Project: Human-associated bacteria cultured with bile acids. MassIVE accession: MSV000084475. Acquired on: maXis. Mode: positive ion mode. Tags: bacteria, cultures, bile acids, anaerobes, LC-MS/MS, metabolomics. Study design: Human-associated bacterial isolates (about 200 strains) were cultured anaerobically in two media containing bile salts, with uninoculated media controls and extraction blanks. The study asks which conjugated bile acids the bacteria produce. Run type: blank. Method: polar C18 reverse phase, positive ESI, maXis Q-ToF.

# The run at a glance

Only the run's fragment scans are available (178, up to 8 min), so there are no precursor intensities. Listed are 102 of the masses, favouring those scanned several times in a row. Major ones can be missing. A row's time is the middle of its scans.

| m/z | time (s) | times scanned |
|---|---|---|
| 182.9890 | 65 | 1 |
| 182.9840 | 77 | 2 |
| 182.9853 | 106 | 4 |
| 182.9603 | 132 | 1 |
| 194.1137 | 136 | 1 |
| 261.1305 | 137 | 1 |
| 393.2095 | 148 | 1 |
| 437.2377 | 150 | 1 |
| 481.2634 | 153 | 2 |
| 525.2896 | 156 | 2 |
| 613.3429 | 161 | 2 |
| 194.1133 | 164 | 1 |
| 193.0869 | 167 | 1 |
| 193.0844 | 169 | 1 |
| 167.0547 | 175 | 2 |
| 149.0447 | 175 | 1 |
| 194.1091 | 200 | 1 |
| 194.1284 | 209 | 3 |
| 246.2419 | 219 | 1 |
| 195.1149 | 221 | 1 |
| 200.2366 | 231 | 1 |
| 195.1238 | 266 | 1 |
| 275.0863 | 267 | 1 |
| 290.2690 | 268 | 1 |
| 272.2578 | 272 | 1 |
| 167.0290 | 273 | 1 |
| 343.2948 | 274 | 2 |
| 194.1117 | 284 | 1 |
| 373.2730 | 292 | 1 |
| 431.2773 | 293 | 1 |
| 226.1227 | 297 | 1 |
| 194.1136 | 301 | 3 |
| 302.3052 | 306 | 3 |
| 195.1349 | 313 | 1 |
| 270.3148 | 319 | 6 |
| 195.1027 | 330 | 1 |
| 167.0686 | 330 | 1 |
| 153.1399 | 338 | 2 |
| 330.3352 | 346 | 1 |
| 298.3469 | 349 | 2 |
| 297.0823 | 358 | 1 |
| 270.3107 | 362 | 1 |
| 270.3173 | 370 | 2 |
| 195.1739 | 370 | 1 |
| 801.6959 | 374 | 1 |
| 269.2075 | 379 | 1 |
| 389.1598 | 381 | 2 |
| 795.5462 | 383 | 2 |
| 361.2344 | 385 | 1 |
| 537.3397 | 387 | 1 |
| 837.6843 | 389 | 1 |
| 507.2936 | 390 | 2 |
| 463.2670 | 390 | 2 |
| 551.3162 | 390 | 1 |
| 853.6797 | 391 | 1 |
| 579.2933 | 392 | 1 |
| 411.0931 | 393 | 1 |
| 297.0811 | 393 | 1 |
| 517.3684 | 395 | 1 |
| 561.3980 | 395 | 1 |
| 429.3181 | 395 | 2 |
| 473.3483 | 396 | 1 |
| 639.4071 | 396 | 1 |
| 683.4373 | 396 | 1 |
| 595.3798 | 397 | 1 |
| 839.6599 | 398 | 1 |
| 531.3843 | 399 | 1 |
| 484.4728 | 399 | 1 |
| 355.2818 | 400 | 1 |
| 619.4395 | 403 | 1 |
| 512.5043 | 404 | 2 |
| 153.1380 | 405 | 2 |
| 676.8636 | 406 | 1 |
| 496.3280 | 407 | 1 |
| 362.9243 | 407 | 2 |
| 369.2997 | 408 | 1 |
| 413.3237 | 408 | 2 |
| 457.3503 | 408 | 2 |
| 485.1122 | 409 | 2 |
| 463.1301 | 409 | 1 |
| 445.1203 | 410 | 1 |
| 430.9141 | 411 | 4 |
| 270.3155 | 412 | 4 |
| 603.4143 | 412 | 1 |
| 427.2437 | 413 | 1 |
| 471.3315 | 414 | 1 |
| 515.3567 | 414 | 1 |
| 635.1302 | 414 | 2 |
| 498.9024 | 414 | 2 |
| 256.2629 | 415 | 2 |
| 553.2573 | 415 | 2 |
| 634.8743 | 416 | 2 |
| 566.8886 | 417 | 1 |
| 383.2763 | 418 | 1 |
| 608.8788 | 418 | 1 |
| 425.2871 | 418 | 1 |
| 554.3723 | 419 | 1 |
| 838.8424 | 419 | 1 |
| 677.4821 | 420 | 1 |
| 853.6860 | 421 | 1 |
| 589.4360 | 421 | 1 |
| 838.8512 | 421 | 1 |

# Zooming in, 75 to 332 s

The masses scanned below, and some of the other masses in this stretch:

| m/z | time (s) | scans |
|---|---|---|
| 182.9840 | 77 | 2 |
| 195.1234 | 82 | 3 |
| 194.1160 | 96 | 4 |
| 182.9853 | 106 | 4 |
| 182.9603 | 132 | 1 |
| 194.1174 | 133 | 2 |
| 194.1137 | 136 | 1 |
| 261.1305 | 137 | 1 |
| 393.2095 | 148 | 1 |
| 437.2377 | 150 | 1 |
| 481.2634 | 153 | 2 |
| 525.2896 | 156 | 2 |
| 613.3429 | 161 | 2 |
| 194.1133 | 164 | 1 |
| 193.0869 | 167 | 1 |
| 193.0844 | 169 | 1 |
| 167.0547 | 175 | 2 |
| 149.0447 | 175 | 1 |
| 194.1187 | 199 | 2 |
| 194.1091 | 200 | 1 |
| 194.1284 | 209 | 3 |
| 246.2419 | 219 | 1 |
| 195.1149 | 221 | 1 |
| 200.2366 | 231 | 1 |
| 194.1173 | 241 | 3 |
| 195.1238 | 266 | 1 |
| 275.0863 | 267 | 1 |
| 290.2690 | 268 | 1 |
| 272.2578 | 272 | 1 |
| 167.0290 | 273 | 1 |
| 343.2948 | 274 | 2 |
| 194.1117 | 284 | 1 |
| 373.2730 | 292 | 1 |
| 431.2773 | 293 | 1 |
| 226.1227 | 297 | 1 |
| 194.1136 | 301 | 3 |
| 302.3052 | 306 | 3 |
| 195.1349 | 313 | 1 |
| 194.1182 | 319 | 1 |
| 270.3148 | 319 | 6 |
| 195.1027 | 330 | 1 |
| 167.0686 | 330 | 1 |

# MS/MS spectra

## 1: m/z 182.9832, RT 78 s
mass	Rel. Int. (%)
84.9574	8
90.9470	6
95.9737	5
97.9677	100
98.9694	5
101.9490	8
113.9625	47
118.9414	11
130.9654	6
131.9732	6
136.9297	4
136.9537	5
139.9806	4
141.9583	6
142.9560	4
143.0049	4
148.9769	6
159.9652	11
Likely inorganic or metal-containing ion.

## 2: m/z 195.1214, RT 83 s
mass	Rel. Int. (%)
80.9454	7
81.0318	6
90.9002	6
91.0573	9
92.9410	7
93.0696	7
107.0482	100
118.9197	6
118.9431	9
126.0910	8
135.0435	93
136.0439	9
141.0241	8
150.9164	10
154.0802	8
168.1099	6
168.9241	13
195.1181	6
Ion formula probably C11H16NO2+. What was isolated is the M+1 isotope of that ion.

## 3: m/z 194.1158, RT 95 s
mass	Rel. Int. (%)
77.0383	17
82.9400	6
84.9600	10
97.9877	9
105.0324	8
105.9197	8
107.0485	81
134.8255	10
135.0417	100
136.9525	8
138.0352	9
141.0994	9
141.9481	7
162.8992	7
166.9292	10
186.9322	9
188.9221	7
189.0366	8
Mass differences fit C3H9N to 135.0417. Fragments with one fitting formula: 77.0383 C6H5+.

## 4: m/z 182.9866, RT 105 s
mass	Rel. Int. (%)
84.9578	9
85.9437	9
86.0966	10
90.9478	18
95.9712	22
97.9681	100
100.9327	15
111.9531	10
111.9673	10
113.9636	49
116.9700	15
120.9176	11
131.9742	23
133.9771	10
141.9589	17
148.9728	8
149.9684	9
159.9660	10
Likely inorganic or metal-containing ion.

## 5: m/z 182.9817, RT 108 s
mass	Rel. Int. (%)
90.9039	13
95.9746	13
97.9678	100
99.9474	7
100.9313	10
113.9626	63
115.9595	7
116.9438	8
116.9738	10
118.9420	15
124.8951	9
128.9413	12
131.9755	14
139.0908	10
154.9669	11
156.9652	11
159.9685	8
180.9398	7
Likely inorganic or metal-containing ion.

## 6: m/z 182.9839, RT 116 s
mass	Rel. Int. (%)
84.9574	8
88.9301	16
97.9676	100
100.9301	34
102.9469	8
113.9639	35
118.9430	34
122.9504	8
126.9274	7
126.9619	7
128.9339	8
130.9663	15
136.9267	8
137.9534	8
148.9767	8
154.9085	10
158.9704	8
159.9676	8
Likely inorganic or metal-containing ion.

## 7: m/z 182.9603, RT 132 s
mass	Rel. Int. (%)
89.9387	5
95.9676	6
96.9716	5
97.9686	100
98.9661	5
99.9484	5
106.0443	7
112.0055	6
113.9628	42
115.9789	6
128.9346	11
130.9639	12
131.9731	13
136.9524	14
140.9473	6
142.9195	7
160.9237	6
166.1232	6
Likely inorganic or metal-containing ion.

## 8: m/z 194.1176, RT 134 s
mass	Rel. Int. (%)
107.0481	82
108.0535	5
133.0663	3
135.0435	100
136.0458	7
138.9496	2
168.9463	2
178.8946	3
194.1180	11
Composition C11H16NO2+; not identified further. This scan alone may not settle the call.
Fragment ions: 194.1180 C11H16NO2+ (precursor) | 135.0435 C8H7O2+ (C3H9N lost)

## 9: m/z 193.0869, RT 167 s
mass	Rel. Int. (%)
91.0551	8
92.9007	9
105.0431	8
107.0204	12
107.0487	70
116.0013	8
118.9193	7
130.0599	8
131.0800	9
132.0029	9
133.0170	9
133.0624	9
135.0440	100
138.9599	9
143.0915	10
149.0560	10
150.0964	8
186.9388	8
Likely formula C11H12O3 ([M+H]+, ion C11H13O3+). This scan alone may not settle the call.
Possible structures for C11H12O3 [M+H]+ (probability): 0.14 Piperonyl acetone, CC(=O)CCc1ccc2c(c1)OCO2 | 0.86 other
Fragment ions: 135.0440 C8H7O2+ (C3H6O lost) | 107.0487 C7H7O+ (C4H6O2 lost) | 91.0551 C7H7+ (C4H6O3 lost)

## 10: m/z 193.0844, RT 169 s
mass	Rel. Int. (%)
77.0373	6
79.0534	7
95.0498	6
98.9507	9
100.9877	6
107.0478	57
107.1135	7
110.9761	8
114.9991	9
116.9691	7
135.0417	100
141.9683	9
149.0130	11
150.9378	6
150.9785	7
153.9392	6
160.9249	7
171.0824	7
Fragments with one fitting formula: 95.0498 C6H7O+, 79.0534 C6H7+.

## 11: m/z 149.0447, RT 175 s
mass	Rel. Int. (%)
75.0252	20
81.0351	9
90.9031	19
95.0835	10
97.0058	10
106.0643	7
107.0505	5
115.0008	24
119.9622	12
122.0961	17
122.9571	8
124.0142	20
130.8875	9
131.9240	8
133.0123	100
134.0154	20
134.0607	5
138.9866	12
Ion formula probably C5H9O5+. Some main peaks are unassigned, so the spectrum may be mixed.

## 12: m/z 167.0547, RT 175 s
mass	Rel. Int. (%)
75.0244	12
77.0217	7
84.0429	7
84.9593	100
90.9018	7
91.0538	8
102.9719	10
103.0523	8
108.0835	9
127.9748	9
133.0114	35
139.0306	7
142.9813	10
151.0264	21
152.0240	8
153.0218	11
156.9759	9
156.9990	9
Ion formula probably C5H11O6+. This scan alone may not settle the call. Some main peaks are unassigned, so the spectrum may be mixed.

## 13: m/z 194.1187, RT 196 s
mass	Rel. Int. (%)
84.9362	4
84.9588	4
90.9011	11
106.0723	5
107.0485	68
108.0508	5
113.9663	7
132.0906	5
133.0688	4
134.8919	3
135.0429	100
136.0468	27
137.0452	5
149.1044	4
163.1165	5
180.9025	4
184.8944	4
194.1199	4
Ion formula probably C11H16NO2+. This scan alone may not settle the call.

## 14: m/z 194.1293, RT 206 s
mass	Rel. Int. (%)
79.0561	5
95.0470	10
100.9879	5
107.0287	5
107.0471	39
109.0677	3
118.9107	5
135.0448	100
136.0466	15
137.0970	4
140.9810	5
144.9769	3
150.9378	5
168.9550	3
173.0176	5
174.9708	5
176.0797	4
Ion formula probably C10H16N3O+. This spectrum alone may not be enough to confirm it. Some main peaks are unassigned, so the spectrum may be mixed.

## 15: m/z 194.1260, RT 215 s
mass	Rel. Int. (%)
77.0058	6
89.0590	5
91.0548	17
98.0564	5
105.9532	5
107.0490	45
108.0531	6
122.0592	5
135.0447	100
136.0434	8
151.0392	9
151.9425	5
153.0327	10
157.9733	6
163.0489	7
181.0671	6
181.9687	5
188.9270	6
Likely formula C12H16O2 ([M+H]+, ion C12H17O2+). What was isolated is the M+1 isotope of that ion.

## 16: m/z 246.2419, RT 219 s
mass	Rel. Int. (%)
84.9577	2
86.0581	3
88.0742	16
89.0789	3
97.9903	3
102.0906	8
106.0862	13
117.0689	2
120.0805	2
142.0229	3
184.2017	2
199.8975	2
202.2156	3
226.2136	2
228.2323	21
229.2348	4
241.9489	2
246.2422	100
Composition C14H32NO2+; not identified further. This scan alone may not settle the call.
Fragment ions: 246.2422 C14H32NO2+ (precursor) | 228.2323 C14H30NO+ (H2O lost) | 202.2156 C12H28NO+ (C2H4O lost) | 106.0862 C4H12NO2+ (C10H20 lost) | 102.0906 C5H12NO+ (C9H20O lost)

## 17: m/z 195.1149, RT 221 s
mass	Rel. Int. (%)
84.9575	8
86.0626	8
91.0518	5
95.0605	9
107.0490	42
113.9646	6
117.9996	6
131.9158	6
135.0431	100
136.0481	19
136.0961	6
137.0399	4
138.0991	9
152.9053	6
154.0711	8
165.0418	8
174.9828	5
Fragments with one fitting formula: 95.0605 C5H7N2+.

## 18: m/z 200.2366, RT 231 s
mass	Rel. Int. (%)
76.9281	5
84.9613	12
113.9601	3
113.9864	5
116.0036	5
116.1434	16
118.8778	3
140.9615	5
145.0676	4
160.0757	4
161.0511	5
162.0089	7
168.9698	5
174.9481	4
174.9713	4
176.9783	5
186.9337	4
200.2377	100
Composition C13H30N+; not identified further. This scan alone may not settle the call.

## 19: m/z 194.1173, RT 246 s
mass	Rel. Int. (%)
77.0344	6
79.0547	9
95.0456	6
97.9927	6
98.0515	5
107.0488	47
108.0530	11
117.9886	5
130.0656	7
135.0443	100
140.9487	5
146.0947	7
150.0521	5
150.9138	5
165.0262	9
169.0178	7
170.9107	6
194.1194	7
Composition C11H16NO2+; not identified further. This scan alone may not settle the call.
Possible structures (probability): 0.13 (4-carboxyphenyl)methyl-trimethylazanium, C[N+](C)(C)Cc1ccc(C(=O)O)cc1 as [M]+ | 0.03 2-phenyl-2-(trimethylazaniumyl)acetate, C[N+](C)(C)C(C(=O)[O-])c1ccccc1 as [M+H]+ | 0.03 C[N+](C)(C)CC(=O)c1ccc(O)cc1 as [M]+ (in silico) | 0.81 other
Fragment ions: 194.1194 C11H16NO2+ (precursor) | 135.0443 C8H7O2+ (C3H9N lost) | 130.0656 C9H8N+ | 107.0488 C7H7O+ (C4H9NO lost) | 79.0547 C6H7+ (C5H9NO2 lost)

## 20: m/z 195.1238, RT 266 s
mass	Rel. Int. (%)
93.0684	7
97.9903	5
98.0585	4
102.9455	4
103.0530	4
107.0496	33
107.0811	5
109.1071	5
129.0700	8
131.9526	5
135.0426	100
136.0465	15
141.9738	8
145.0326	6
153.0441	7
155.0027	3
No annotation.

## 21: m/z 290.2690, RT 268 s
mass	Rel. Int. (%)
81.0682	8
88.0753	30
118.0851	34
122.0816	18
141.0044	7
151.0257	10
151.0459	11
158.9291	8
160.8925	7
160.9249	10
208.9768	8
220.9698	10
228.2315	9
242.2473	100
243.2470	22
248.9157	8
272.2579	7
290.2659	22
Composition C16H36NO3+; not identified further. This scan alone may not settle the call.
Fragment ions: 290.2659 C16H36NO3+ (precursor) | 272.2579 C16H34NO2+ (H2O lost) | 242.2473 C15H32NO+ (CH4O2 lost) | 228.2315 C14H30NO+ (C2H6O2 lost) | 122.0816 C4H12NO3+ (C12H24 lost) | 88.0753 C4H10NO+

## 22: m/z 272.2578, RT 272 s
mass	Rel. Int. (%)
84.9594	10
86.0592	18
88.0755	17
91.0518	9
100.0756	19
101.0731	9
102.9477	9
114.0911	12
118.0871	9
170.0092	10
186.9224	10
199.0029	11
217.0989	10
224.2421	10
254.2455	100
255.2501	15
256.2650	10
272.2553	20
Composition C16H34NO2+; not identified further.

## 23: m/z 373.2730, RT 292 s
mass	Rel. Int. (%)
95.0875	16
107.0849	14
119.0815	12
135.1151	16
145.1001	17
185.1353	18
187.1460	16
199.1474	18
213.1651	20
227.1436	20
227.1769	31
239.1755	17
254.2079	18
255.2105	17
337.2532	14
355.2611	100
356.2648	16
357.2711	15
Composition C24H37O3+; not identified further.

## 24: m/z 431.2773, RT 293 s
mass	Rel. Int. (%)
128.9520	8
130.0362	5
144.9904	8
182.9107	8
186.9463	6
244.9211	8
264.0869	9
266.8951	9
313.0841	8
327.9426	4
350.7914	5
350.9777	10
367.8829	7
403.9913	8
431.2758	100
Ion formula probably C24H40NaO5+. This scan alone may not settle the call.

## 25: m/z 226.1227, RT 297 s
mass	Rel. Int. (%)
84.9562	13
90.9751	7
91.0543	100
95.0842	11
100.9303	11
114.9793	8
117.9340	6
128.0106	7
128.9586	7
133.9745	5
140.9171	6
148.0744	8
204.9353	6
Ion formula probably C15H16NO+. This scan alone may not settle the call.
Fragment ions: 91.0543 C7H7+ (C8H9NO lost)

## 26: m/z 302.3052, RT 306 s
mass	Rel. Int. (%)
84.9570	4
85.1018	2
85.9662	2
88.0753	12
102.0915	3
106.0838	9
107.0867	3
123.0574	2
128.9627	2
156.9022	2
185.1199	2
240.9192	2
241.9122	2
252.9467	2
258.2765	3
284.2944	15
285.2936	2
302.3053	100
Composition C18H40NO2+; not identified further.

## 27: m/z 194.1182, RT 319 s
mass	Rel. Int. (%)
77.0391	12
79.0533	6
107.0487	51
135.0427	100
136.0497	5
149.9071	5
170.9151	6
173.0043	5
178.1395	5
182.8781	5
Composition C11H16NO2+; not identified further. This scan alone may not settle the call.

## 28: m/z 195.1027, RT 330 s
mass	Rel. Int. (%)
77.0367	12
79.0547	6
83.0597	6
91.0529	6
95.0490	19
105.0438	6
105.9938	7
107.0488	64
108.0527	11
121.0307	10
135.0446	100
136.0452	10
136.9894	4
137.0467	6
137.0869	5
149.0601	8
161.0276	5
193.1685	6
Likely formula C11H14O3 ([M+H]+, ion C11H15O3+). This scan alone may not settle the call.
Fragment ions: 149.0601 C9H9O2+ (C2H6O lost) | 135.0446 C8H7O2+ (C3H8O lost) | 107.0488 C7H7O+ (C4H8O2 lost) | 95.0490 C6H7O+ (C5H8O2 lost) | 79.0547 C6H7+ (C5H8O3 lost)

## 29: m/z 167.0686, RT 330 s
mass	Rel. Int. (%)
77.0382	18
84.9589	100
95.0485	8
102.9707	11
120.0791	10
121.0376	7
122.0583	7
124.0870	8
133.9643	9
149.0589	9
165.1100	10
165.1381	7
Fragments with one fitting formula: 77.0382 C6H5+.

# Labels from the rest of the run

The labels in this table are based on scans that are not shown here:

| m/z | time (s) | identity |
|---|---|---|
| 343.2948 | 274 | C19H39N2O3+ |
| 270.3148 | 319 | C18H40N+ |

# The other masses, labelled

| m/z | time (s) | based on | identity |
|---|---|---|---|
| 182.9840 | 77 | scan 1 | probably an inorganic or metal-containing ion |
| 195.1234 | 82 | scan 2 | perhaps an isotope peak of C11H16NO2+ |
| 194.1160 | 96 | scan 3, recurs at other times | unassigned (perhaps background, or a peak's tail) |
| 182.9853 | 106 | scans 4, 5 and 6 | probably an inorganic or metal-containing ion |
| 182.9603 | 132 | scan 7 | probably an inorganic or metal-containing ion |
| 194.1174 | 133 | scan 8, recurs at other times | probably C11H16NO2+ (perhaps background, or a peak's tail) |
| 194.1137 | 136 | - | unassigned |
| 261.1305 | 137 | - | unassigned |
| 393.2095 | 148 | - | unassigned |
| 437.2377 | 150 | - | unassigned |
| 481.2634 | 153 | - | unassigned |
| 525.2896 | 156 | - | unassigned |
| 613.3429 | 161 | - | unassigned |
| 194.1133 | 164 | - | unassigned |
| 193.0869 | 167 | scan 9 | probably C11H12O3 [M+H]+ |
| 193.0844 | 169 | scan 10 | unassigned |
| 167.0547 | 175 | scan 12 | tentatively C5H11O6+ (the spectrum may be mixed) |
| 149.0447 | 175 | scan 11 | tentatively C5H9O5+ (the spectrum may be mixed) |
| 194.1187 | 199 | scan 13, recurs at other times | tentatively C11H16NO2+ (perhaps background, or a peak's tail) |
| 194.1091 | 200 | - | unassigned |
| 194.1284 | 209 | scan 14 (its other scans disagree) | tentatively C10H16N3O+ (the spectrum may be mixed) |
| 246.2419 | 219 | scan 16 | probably C14H32NO2+ |
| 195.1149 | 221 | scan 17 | unassigned |
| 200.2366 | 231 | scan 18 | probably C13H30N+ |
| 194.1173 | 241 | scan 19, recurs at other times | probably C11H16NO2+ (perhaps background, or a peak's tail) |
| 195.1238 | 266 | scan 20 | unassigned |
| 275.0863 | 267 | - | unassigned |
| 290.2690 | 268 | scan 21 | probably C16H36NO3+ |
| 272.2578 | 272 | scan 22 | probably C16H34NO2+ |
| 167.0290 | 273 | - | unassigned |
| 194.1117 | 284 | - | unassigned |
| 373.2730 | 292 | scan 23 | probably C24H37O3+ |
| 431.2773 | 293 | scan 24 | tentatively C24H40NaO5+ |
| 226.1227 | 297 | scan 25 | tentatively C15H16NO+ |
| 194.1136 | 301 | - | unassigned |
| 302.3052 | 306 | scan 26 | probably C18H40NO2+ |
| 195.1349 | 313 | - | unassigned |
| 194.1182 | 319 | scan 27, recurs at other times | probably C11H16NO2+ (perhaps background, or a peak's tail) |
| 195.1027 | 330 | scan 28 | probably C11H14O3 [M+H]+ |
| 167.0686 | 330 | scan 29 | unassigned |